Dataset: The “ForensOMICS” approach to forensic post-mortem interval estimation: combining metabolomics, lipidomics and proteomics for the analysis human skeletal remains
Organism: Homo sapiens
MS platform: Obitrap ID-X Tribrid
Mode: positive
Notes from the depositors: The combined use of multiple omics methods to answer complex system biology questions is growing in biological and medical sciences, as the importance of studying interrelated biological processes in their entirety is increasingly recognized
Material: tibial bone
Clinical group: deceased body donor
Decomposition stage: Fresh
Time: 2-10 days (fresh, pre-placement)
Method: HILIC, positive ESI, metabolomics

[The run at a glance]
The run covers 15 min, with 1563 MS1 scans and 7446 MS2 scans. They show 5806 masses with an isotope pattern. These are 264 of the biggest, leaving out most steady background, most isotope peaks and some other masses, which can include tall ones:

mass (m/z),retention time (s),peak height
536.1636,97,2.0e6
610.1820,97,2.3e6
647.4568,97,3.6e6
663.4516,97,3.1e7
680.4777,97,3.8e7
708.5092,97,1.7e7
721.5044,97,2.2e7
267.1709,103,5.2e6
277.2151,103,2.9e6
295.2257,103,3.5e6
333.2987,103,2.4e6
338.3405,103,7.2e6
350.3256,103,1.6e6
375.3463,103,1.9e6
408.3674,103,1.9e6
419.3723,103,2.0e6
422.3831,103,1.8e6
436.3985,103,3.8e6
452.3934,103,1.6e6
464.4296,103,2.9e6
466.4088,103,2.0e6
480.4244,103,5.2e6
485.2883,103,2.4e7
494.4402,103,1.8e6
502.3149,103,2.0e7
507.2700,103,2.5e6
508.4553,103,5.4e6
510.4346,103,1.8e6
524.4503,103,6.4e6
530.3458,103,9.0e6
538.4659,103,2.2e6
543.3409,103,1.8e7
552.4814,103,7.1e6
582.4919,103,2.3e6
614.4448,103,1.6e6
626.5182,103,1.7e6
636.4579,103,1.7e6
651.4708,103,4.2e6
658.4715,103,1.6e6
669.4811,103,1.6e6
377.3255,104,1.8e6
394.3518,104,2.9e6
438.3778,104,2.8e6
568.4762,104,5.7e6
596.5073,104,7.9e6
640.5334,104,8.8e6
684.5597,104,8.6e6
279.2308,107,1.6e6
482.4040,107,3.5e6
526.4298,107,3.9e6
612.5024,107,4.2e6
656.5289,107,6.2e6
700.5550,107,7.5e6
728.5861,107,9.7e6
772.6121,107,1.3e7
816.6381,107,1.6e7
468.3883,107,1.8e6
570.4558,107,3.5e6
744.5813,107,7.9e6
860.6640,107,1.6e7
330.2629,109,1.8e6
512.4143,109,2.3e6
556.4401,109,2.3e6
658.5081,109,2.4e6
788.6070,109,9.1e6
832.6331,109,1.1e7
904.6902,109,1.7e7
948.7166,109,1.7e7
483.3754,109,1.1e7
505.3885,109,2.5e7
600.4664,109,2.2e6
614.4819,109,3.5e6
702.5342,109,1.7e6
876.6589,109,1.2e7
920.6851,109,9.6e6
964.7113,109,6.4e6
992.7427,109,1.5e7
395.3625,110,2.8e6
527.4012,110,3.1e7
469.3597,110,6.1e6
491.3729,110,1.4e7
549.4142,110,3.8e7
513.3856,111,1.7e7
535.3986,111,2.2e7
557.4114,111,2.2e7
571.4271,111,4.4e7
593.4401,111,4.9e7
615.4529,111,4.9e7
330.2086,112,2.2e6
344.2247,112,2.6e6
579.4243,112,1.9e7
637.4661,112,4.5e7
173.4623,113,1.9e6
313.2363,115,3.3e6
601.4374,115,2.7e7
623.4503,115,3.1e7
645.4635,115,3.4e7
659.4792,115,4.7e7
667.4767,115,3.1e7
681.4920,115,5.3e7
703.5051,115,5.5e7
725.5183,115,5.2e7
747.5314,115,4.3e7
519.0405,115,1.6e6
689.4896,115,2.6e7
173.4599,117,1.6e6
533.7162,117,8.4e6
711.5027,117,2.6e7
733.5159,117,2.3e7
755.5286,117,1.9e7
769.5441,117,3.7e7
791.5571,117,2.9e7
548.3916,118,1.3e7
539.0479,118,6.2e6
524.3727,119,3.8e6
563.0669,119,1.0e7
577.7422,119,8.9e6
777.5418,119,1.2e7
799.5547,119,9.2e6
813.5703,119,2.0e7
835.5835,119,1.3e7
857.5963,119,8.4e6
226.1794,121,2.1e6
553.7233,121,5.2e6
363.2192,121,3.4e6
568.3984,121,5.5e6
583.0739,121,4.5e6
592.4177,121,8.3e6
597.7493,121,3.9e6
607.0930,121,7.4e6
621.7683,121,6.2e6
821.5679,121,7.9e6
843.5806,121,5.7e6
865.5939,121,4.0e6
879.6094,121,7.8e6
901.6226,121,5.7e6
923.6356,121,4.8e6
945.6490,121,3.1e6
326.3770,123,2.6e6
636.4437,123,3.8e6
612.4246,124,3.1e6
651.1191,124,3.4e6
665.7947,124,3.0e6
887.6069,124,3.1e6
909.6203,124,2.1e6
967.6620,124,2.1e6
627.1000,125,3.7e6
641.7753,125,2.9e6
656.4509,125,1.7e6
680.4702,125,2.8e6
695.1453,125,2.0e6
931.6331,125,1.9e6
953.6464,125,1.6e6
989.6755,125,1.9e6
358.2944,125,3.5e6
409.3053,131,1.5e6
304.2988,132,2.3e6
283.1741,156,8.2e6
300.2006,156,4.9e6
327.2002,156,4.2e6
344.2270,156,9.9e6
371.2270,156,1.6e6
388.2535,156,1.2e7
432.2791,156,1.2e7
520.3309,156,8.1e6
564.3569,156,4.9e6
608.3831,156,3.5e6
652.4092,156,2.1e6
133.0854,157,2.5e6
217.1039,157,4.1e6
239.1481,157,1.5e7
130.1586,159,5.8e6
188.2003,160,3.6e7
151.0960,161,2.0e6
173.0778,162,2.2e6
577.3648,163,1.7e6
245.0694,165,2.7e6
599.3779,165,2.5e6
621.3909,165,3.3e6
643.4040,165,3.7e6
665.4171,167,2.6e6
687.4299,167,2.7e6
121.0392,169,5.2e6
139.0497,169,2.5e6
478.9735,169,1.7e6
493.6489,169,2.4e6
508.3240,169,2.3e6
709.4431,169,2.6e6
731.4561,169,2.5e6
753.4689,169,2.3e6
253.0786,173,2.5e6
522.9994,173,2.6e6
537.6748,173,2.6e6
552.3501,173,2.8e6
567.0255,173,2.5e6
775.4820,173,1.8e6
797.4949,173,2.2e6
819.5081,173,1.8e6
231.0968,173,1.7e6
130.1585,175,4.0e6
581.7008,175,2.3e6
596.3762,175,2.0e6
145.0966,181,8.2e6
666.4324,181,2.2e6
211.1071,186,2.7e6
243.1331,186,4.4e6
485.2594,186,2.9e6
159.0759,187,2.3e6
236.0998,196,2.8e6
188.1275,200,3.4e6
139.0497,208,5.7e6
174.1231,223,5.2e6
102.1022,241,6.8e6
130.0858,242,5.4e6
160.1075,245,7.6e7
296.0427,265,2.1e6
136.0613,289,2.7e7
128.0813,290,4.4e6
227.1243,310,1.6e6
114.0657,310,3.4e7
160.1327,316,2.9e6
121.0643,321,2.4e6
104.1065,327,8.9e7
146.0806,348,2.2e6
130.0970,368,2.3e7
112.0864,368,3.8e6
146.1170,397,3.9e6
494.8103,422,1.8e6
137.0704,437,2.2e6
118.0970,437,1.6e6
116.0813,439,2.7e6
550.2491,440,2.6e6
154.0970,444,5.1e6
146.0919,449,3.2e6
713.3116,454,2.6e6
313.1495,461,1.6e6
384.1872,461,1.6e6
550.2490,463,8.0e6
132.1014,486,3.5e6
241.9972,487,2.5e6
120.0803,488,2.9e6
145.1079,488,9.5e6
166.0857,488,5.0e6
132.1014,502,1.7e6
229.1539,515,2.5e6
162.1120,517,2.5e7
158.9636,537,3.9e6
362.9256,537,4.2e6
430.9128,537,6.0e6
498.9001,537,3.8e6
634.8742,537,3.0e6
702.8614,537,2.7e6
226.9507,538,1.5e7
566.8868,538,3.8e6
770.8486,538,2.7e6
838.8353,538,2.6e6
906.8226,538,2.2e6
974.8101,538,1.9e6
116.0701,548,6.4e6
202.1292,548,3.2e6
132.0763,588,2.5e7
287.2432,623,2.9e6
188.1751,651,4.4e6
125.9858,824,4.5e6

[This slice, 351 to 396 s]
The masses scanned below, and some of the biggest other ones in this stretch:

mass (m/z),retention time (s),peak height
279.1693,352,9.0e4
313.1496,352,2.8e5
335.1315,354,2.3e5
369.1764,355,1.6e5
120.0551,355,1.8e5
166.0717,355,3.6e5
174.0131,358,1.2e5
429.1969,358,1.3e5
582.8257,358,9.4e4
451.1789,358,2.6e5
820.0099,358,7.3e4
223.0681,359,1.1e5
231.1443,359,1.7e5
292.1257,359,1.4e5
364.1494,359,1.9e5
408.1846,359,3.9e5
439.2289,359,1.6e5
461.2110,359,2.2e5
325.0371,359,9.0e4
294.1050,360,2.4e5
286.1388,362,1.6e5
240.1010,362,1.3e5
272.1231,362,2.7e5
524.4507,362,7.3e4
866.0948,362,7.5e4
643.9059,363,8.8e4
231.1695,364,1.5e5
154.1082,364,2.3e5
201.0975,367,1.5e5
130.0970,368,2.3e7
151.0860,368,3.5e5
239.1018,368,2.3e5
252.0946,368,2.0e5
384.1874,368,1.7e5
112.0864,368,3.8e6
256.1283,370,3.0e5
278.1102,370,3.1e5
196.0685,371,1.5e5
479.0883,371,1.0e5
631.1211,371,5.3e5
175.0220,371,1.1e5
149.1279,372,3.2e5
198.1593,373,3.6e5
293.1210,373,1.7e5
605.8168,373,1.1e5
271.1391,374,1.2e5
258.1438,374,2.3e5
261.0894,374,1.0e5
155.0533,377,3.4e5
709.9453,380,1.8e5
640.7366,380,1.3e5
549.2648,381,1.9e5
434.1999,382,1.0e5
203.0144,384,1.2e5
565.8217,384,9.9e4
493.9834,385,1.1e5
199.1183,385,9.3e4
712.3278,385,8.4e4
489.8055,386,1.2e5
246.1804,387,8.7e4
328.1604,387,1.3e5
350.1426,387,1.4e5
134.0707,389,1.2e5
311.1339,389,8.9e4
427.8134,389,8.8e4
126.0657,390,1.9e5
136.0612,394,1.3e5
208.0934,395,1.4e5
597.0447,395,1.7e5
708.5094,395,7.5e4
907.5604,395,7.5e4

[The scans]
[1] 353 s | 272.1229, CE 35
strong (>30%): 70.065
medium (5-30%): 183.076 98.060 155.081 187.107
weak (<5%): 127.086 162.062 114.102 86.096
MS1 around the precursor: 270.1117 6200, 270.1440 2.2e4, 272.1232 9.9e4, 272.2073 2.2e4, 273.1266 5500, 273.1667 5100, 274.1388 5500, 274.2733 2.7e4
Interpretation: Ion C11H18N3O5+, likely [M+H]+ of C11H17N3O5; structure open. Likely class: Carboxylic acids and derivatives.
Peak formulas, by exact mass:
70.065 = C4H8N+
98.060 = C5H8NO+
127.086 = C6H11N2O+
155.081 = C7H11N2O2+
183.076 = C8H11N2O3+ (C3H7NO2 lost)
187.107 = C8H15N2O3+ (C3H3NO2 lost)
Possible structures for C11H17N3O5 [M+H]+ (probability):
15% CC(NC(=O)C1CCCN1C(=O)CNC=O)C(=O)O (in silico)
5% CC(NC(=O)CNC(=O)C1CCCN1C=O)C(=O)O (in silico)
80% other

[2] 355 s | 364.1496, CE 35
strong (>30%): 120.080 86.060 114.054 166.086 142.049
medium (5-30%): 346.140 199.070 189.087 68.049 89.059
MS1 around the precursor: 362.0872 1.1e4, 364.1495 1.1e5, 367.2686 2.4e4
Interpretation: Ion C17H22N3O6+, likely [M+H]+ of C17H21N3O6; structure open.
Peak formulas, by exact mass:
68.049 = C4H6N+
86.060 = C4H8NO+
89.059 = C4H9O2+
114.054 = C5H8NO2+
120.080 = C8H10N+
142.049 = C6H8NO3+
166.086 = C9H12NO2+
189.087 = C7H13N2O4+
199.070 = C8H11N2O4+
Possible structures for C17H21N3O6 [M+H]+ (probability):
19% O=CN1CC(O)CC1C(=O)NCC(=O)NC(Cc1ccccc1)C(=O)O (in silico)
81% other

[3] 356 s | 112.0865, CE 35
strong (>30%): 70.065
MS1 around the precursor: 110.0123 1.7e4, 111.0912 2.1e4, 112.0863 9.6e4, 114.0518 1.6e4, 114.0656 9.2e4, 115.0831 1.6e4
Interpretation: Ion formula C5H10N3+; adduct and structure open.
Peak formulas, by exact mass:
70.065 = C4H8N+ (CH2N2 lost)

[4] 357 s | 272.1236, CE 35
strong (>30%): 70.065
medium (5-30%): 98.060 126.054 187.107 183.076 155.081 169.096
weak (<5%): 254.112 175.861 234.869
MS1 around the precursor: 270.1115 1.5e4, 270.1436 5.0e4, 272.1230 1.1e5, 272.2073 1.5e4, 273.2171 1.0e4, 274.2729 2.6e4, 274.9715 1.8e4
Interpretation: Ion C11H18N3O5+, likely [M+H]+ of C11H17N3O5; structure open. Likely class: Carboxylic acids and derivatives.
Peak formulas, by exact mass:
70.065 = C4H8N+
98.060 = C5H8NO+
126.054 = C6H8NO2+
155.081 = C7H11N2O2+
169.096 = C8H13N2O2+
183.076 = C8H11N2O3+ (C3H7NO2 lost)
187.107 = C8H15N2O3+ (C3H3NO2 lost)
254.112 = C11H16N3O4+ (H2O lost)
Possible structures for C11H17N3O5 [M+H]+ (probability):
15% CC(NC(=O)C1CCCN1C(=O)CNC=O)C(=O)O (in silico)
5% CC(NC(=O)CNC(=O)C1CCCN1C=O)C(=O)O (in silico)
80% other

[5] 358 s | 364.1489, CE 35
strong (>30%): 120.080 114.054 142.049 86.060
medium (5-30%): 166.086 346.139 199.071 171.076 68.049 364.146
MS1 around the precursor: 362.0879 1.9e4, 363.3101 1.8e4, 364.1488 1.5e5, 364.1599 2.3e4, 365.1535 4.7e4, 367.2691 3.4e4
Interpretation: Ion C17H22N3O6+, likely [M+H]+ of C17H21N3O6; structure open.
Peak formulas, by exact mass:
68.049 = C4H6N+
86.060 = C4H8NO+
114.054 = C5H8NO2+
120.080 = C8H10N+
142.049 = C6H8NO3+
166.086 = C9H12NO2+
171.076 = C7H11N2O3+
199.071 = C8H11N2O4+
346.139 = C17H20N3O5+ (H2O lost)
364.146 = C17H22N3O6+ precursor
Possible structures for C17H21N3O6 [M+H]+ (probability):
19% O=CN1CC(O)CC1C(=O)NCC(=O)NC(Cc1ccccc1)C(=O)O (in silico)
81% other

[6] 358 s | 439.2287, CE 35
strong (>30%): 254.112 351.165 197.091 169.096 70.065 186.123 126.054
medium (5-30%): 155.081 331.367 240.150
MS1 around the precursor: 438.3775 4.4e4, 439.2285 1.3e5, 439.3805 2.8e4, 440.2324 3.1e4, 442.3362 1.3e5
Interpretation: Ion C19H31N6O6+, likely [M+H]+ of C19H30N6O6; structure open.
Peak formulas, by exact mass:
70.065 = C4H8N+
126.054 = C6H8NO2+
155.081 = C7H11N2O2+
169.096 = C8H13N2O2+
186.123 = C8H16N3O2+
197.091 = C9H13N2O3+
254.112 = C11H16N3O4+
351.165 = C16H23N4O5+ (C3H8N2O lost)
Possible structures for C19H30N6O6 [M+H]+ (probability):
22% CC(NC(=O)C1CCCN1C(=O)CNC(=O)C(C)NC(=O)C1CCCN1C=O)C(N)=O (in silico)
78% other

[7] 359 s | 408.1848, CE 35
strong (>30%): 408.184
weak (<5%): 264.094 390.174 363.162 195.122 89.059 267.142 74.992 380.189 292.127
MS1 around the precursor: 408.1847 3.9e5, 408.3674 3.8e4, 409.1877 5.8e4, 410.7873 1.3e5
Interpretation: Neutral losses: H2O to 390.174, CO to 380.189, CH3NO to 363.162. No formula scored well. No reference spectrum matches.

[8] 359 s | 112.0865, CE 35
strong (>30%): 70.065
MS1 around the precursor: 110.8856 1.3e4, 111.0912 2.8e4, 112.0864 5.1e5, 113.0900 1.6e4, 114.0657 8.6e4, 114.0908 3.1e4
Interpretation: Ion C5H10N3+, likely [M+H]+ of C5H9N3; structure open.
Peak formulas, by exact mass:
70.065 = C4H8N+ (CH2N2 lost)
Possible structures for C5H9N3 [M+H]+ (probability):
16% 2,5-dihydropyrrole-1-carboximidamide, N=C(N)N1CC=CC1
16% pyrrolidin-2-ylcyanamide, N#CNC1CCCN1
68% other

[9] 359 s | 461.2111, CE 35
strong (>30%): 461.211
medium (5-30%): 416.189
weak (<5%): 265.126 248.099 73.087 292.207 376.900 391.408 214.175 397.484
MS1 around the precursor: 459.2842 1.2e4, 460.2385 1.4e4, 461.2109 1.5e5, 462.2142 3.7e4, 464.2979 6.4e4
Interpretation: Elutes with scan 6, and together they fit one molecule, C19H30N6O6, as [M+H]+ there and [M+Na]+ here. That would make the ion C19H30N6NaO6+.
Peak formulas, by exact mass:
248.099 = C10H15N3NaO3+
265.126 = C10H18N4NaO3+
416.189 = C18H27N5NaO5+ (CH3NO lost)
461.211 = C19H30N6NaO6+ precursor

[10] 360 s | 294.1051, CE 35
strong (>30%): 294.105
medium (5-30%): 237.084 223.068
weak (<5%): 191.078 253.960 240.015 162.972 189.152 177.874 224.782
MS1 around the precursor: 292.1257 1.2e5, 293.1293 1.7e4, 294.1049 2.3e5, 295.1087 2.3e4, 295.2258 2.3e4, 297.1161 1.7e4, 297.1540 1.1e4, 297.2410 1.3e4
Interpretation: Elutes with scan 1, and together they fit one molecule, C11H17N3O5, as [M+H]+ there and [M+Na]+ here. The ion is then C11H17N3NaO5+.
Peak formulas, by exact mass:
191.078 = C8H12N2NaO2+
223.068 = C8H12N2NaO4+ (C3H5NO lost)
237.084 = C9H14N2NaO4+ (C2H3NO lost)
294.105 = C11H17N3NaO5+ precursor

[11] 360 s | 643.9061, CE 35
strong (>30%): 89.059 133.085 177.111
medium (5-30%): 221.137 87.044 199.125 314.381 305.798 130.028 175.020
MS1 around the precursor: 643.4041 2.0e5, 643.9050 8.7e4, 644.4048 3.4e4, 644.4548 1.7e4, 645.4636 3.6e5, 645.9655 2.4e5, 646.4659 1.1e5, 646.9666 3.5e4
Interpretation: No formula scored well. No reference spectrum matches. The spectrum may be mixed.

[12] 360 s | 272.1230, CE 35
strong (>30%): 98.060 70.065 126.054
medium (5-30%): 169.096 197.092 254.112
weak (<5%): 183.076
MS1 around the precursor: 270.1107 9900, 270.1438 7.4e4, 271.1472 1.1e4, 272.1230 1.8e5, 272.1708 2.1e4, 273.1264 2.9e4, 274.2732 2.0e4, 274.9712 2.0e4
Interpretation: Ion C11H18N3O5+, likely [M+H]+ of C11H17N3O5; structure open. Likely class: Carboxylic acids and derivatives.
Peak formulas, by exact mass:
70.065 = C4H8N+
98.060 = C5H8NO+
126.054 = C6H8NO2+
169.096 = C8H13N2O2+
197.092 = C9H13N2O3+ (C2H5NO2 lost)
254.112 = C11H16N3O4+ (H2O lost)
Possible structures for C11H17N3O5 [M+H]+ (probability):
21% CC(NC(=O)C1CCCN1C=O)C(=O)NCC(=O)O (in silico)
79% other

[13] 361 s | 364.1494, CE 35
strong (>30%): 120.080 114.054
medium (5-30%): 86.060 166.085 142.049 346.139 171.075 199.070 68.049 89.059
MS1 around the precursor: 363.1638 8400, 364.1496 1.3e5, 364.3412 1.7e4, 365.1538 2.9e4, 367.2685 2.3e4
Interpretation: Ion C17H22N3O6+, likely [M+H]+ of C17H21N3O6; structure open.
Peak formulas, by exact mass:
68.049 = C4H6N+
86.060 = C4H8NO+
89.059 = C4H9O2+
114.054 = C5H8NO2+
120.080 = C8H10N+
142.049 = C6H8NO3+
166.085 = C9H12NO2+
171.075 = C7H11N2O3+
199.070 = C8H11N2O4+
Possible structures for C17H21N3O6 [M+H]+ (probability):
19% O=CN1CC(O)CC1C(=O)NCC(=O)NC(Cc1ccccc1)C(=O)O (in silico)
81% other

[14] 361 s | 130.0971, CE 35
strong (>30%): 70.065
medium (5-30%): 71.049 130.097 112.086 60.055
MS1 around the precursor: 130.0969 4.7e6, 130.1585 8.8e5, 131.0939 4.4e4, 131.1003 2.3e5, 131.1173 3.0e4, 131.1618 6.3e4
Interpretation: Ion C5H12N3O+, likely [M+H]+ of C5H11N3O; structure open.
Peak formulas, by exact mass:
70.065 = C4H8N+ (CH4N2O lost)
71.049 = C4H7O+ (CH5N3 lost)
112.086 = C5H10N3+ (H2O lost)
130.097 = C5H12N3O+ precursor
Possible structures for C5H11N3O [M+H]+ (probability):
30% 4-guanidinobutanal, N=C(N)NCCCC=O
15% 2-hydroxypyrrolidine-1-carboximidamide, N=C(N)N1CCCC1O
55% other

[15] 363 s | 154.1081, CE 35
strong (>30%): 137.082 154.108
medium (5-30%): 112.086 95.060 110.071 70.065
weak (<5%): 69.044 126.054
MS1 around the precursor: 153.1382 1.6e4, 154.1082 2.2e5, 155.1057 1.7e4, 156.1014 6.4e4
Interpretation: Ion C6H12N5+, likely [M+H]+ of C6H11N5; structure open.
Peak formulas, by exact mass:
69.044 = C3H5N2+ (C3H7N3 lost)
70.065 = C4H8N+ (C2H4N4 lost)
95.060 = C5H7N2+ (CH5N3 lost)
110.071 = C5H8N3+ (CH4N2 lost)
112.086 = C5H10N3+ (CH2N2 lost)
137.082 = C6H9N4+ (NH3 lost)
154.108 = C6H12N5+ precursor

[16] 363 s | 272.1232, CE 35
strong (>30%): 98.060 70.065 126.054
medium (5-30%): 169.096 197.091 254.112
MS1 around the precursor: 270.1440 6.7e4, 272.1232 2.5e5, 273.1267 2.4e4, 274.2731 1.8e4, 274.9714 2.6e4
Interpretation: Ion C11H18N3O5+, likely [M+H]+ of C11H17N3O5; structure open. Likely class: Carboxylic acids and derivatives.
Peak formulas, by exact mass:
70.065 = C4H8N+
98.060 = C5H8NO+
126.054 = C6H8NO2+
169.096 = C8H13N2O2+
197.091 = C9H13N2O3+ (C2H5NO2 lost)
254.112 = C11H16N3O4+ (H2O lost)
Possible structures for C11H17N3O5 [M+H]+ (probability):
21% CC(NC(=O)C1CCCN1C=O)C(=O)NCC(=O)O (in silico)
79% other

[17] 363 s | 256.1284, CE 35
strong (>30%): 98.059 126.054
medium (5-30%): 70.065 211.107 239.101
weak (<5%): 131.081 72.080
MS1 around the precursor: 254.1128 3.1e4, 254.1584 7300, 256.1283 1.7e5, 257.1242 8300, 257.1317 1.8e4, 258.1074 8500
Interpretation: Ion C11H18N3O4+, likely [M+H]+ of C11H17N3O4; structure open. Likely class: Carboxylic acids and derivatives.
Peak formulas, by exact mass:
70.065 = C4H8N+
98.059 = C5H8NO+
126.054 = C6H8NO2+
131.081 = C5H11N2O2+
211.107 = C10H15N2O3+ (CH3NO lost)
239.101 = C11H15N2O4+ (NH3 lost)
Possible structures for C11H17N3O4 [M+H]+ (probability):
5% NC(=O)C1COCCN1C(=O)CN1CCCC1=O (in silico)
5% NC(=O)C1CC(O)CN1C(=O)C1CCCN1C=O (in silico)
90% other

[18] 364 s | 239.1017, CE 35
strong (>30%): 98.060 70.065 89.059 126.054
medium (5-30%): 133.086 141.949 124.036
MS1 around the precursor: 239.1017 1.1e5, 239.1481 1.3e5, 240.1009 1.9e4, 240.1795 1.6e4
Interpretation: Elutes with scan 17, and the two masses fit one molecule, C11H17N3O4, as [M+H]+ there and [M+H-NH3]+ here. The ion is then C11H15N2O4+.
Peak formulas, by exact mass:
70.065 = C4H8N+
89.059 = C4H9O2+
98.060 = C5H8NO+
126.054 = C6H8NO2+
Possible structures for C11H14N2O4 [M+H]+ (probability):
37% 2-[[2-(2-oxopyrrolidin-1-yl)acetyl]amino]pent-4-ynoic acid, C#CCC(NC(=O)CN1CCCC1=O)C(=O)O
13% C#CCN(CC(=O)O)C(=O)CN1CCCC1=O
3% Dietziamide C, CC1NC(=O)C(CC2=C(O)C(C)NC2=O)=C1O
47% other

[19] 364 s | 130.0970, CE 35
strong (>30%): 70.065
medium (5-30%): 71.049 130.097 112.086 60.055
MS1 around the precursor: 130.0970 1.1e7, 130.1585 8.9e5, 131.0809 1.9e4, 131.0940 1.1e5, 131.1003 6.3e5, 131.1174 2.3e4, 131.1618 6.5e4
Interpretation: Ion C5H12N3O+, likely [M+H]+ of C5H11N3O; structure open.
Peak formulas, by exact mass:
70.065 = C4H8N+ (CH4N2O lost)
71.049 = C4H7O+ (CH5N3 lost)
112.086 = C5H10N3+ (H2O lost)
130.097 = C5H12N3O+ precursor
Possible structures for C5H11N3O [M+H]+ (probability):
30% 4-guanidinobutanal, N=C(N)NCCCC=O
15% 2-hydroxypyrrolidine-1-carboximidamide, N=C(N)N1CCCC1O
55% other

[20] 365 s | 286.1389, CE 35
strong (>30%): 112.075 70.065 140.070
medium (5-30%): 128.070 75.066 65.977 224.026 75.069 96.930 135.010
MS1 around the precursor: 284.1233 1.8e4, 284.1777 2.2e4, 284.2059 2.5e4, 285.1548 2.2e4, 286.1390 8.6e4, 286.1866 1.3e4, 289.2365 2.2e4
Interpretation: Ion C12H20N3O5+, likely [M+H]+ of C12H19N3O5; structure open. Likely class: Carboxylic acids and derivatives.
Peak formulas, by exact mass:
70.065 = C4H8N+
112.075 = C6H10NO+
128.070 = C6H10NO2+
140.070 = C7H10NO2+
Possible structures for C12H19N3O5 [M+H]+ (probability):
15% CC(=O)N1CCCC1C(=O)NC(CCC(N)=O)C(=O)O (in silico)
85% other

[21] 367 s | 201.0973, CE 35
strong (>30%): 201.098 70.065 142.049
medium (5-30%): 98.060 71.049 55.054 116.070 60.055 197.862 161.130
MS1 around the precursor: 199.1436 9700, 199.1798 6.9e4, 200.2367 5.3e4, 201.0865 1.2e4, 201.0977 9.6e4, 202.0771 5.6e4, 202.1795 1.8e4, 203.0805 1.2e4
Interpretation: Ion formula C7H13N4O3+; adduct and structure open.
Peak formulas, by exact mass:
55.054 = C4H7+
70.065 = C4H8N+
71.049 = C4H7O+
98.060 = C5H8NO+
116.070 = C5H10NO2+ (C2H3N3O lost)
142.049 = C6H8NO3+ (CH5N3 lost)
201.098 = C7H13N4O3+ precursor

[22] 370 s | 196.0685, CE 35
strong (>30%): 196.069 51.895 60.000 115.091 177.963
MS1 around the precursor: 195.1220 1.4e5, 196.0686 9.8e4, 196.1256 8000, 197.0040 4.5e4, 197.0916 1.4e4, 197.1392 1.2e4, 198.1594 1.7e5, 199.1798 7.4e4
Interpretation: Ion formula C6H11N3NaO3+; adduct and structure open. This ion alone may not settle the call. Some main peaks are unassigned, so the spectrum may be mixed.

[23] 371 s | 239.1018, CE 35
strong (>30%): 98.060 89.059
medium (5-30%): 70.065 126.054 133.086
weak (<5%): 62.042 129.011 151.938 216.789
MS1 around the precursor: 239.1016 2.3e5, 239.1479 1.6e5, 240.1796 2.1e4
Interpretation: Appears at about the same time as scan 17, and together they fit one molecule, C11H17N3O4, as [M+H]+ there and [M+H-NH3]+ here. The ion is then C11H15N2O4+.
Peak formulas, by exact mass:
70.065 = C4H8N+
89.059 = C4H9O2+
98.060 = C5H8NO+
126.054 = C6H8NO2+
Possible structures for C11H14N2O4 [M+H]+ (probability):
37% 2-[[2-(2-oxopyrrolidin-1-yl)acetyl]amino]pent-4-ynoic acid, C#CCC(NC(=O)CN1CCCC1=O)C(=O)O
13% C#CCN(CC(=O)O)C(=O)CN1CCCC1=O
3% Dietziamide C, CC1NC(=O)C(CC2=C(O)C(C)NC2=O)=C1O
47% other

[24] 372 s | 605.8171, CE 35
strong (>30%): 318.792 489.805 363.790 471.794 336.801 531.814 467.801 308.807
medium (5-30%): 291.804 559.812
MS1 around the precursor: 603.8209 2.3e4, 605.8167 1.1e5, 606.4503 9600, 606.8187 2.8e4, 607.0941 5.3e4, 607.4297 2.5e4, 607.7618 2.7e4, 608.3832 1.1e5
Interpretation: Reads as inorganic or metal-containing ion.

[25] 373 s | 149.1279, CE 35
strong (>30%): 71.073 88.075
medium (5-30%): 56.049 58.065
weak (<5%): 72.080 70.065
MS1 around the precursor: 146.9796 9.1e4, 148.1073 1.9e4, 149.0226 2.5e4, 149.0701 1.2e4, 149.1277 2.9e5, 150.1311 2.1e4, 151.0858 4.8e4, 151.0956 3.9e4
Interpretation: Ion formula C6H17N2O2+; adduct and structure open.
Peak formulas, by exact mass:
56.049 = C3H6N+
58.065 = C3H8N+ (C3H9NO2 lost)
88.075 = C4H10NO+ (C2H7NO lost)

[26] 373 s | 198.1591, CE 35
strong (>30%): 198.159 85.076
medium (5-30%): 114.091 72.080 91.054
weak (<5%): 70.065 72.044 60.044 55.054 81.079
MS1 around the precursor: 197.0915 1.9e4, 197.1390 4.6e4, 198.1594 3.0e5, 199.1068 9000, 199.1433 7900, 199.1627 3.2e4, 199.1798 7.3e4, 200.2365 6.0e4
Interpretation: Ion formula C10H20N3O+; adduct and structure open.
Peak formulas, by exact mass:
55.054 = C4H7+
60.044 = C2H6NO+
70.065 = C4H8N+
72.044 = C3H6NO+
72.080 = C4H10N+
85.076 = C4H9N2+
91.054 = C7H7+
114.091 = C6H12NO+ (C4H8N2 lost)
198.159 = C10H20N3O+ precursor

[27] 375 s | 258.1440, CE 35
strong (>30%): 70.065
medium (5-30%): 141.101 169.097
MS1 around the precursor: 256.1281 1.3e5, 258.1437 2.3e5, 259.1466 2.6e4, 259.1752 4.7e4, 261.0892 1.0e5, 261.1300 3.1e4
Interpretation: Ion C11H20N3O4+, likely [M+H]+ of C11H19N3O4; structure open. Likely class: Carboxylic acids and derivatives.
Peak formulas, by exact mass:
70.065 = C4H8N+
141.101 = C7H13N2O+
169.097 = C8H13N2O2+ (C3H7NO2 lost)
Possible structures for C11H19N3O4 [M+H]+ (probability):
46% Pro-Ala-Ala, CC(NC(=O)C(C)NC(=O)C1CCCN1)C(=O)O
54% other

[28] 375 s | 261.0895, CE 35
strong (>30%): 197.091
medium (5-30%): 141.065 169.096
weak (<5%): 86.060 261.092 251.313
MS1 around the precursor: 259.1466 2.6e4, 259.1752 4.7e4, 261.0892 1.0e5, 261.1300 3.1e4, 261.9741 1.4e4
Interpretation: Ion C10H17N2O4S+, likely [M+H]+ of C10H16N2O4S; structure open. Likely class: Carboxylic acids and derivatives.
Peak formulas, by exact mass:
86.060 = C4H8NO+
141.065 = C6H9N2O2+
169.096 = C8H13N2O2+ (C2H4O2S lost)
197.091 = C9H13N2O3+ (CH4OS lost)

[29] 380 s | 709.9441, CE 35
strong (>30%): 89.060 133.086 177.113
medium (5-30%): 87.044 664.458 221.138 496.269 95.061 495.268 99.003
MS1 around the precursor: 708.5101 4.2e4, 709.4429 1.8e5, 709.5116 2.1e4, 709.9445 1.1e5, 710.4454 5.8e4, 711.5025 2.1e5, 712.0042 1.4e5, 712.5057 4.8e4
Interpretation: No formula scored well. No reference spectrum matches. The spectrum may be mixed.

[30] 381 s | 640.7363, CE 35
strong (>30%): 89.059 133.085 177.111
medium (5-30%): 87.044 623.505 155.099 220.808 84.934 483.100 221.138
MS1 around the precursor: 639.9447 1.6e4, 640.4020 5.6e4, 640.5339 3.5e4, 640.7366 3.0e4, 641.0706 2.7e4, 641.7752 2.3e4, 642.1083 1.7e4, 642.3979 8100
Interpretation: No formula scored well. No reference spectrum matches. The spectrum may be mixed.

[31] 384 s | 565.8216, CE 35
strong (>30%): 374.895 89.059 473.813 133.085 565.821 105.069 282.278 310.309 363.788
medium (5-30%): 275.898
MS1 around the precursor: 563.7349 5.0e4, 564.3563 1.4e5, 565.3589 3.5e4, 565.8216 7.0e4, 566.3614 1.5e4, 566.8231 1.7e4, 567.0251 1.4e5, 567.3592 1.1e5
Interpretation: No formula scored well. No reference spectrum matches.

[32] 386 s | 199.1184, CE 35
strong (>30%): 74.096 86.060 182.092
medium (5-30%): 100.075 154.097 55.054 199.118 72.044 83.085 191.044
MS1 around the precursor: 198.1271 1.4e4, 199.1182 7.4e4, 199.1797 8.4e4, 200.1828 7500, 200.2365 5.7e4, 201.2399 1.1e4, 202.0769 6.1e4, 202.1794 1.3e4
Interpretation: Ion formula C8H15N4O2+; adduct and structure open.
Peak formulas, by exact mass:
55.054 = C4H7+
72.044 = C3H6NO+
74.096 = C4H12N+
83.085 = C6H11+
86.060 = C4H8NO+
100.075 = C5H10NO+ (C3H5N3O lost)
154.097 = C7H12N3O+ (CH3NO lost)
182.092 = C8H12N3O2+ (NH3 lost)
199.118 = C8H15N4O2+ precursor

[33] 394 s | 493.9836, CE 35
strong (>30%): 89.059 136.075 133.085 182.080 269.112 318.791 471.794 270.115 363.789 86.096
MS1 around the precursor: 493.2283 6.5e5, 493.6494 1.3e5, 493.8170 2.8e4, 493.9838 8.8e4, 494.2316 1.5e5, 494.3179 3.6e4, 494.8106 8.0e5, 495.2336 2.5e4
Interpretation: No formula scored well. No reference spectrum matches. The spectrum may be mixed.

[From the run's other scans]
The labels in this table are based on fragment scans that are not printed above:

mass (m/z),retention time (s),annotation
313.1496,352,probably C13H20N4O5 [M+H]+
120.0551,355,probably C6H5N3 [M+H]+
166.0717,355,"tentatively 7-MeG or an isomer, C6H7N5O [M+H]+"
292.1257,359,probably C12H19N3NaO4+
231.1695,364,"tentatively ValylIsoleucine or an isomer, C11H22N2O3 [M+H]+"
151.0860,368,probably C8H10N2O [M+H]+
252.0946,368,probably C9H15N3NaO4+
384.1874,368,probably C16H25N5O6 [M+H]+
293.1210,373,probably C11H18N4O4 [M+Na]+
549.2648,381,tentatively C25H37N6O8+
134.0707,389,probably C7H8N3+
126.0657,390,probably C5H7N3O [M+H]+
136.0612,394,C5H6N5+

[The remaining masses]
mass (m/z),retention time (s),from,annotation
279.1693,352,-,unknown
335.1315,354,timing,probably [M+Na]+ of the molecule that gives 313.1496 (C13H20N4O5)
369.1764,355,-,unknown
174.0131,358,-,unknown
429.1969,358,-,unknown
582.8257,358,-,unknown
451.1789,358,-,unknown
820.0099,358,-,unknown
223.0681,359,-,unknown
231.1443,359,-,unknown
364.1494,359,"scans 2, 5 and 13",probably C17H21N3O6 [M+H]+
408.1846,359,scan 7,unknown
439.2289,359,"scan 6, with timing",probably [M+H]+ of the molecule that gives 461.2110 (C19H30N6O6)
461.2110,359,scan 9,probably C19H30N6O6 [M+Na]+
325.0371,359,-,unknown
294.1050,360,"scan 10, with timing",probably [M+Na]+ of the molecule that gives 272.1231 (C11H17N3O5)
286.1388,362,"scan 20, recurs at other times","probably C12H19N3O5 [M+H]+ (perhaps background, or a peak's tail)"
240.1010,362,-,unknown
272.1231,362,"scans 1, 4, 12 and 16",probably C11H17N3O5 [M+H]+
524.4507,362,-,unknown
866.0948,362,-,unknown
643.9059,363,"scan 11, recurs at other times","unknown (perhaps background, or a peak's tail)"
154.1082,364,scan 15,probably C6H11N5 [M+H]+
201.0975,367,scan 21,C7H13N4O3+
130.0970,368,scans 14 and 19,probably C5H11N3O [M+H]+
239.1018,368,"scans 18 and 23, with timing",probably [M+H-NH3]+ of the molecule that gives 256.1283 (C11H17N3O4)
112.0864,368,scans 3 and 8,probably C5H9N3 [M+H]+
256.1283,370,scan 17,probably C11H17N3O4 [M+H]+
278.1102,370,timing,probably [M+Na]+ of the molecule that gives 256.1283 (C11H17N3O4)
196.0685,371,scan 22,probably C6H11N3NaO3+ (the spectrum may be mixed)
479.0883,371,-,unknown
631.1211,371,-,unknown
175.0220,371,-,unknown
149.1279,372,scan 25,C6H17N2O2+
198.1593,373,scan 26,C10H20N3O+
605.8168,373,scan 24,probably an inorganic or metal-containing ion
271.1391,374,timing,probably [M+H]+ of the molecule that gives 293.1210 (C11H18N4O4)
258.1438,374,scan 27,probably C11H19N3O4 [M+H]+
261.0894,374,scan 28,probably C10H16N2O4S [M+H]+
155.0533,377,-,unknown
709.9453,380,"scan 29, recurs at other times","unknown (perhaps background, or a peak's tail)"
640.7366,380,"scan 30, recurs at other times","unknown (perhaps background, or a peak's tail)"
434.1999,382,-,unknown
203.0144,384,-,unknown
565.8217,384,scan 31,unknown
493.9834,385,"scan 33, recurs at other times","unknown (perhaps background, or a peak's tail)"
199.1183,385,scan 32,C8H15N4O2+
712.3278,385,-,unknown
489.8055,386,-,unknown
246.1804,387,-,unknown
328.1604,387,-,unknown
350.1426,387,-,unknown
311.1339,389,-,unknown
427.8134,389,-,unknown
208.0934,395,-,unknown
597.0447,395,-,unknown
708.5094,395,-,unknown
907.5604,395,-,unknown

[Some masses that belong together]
- At 352 s, 2 masses probably come from one molecule, C13H20N4O5: 313.1496 [M+H]+ and 335.1315 [M+Na]+.
- At 359 s, 2 masses probably come from one molecule, C19H30N6O6: 461.2110 [M+Na]+ and 439.2289 [M+H]+.
- At 362 s, 2 masses probably come from one molecule, C11H17N3O5: 272.1231 [M+H]+ and 294.1050 [M+Na]+.
- At 370 s, 3 masses probably come from one molecule, C11H17N3O4: 256.1283 [M+H]+, 278.1102 [M+Na]+ and 239.1018 [M+H-NH3]+.
- At 373 s, 2 masses probably come from one molecule, C11H18N4O4: 293.1210 [M+Na]+ and 271.1391 [M+H]+.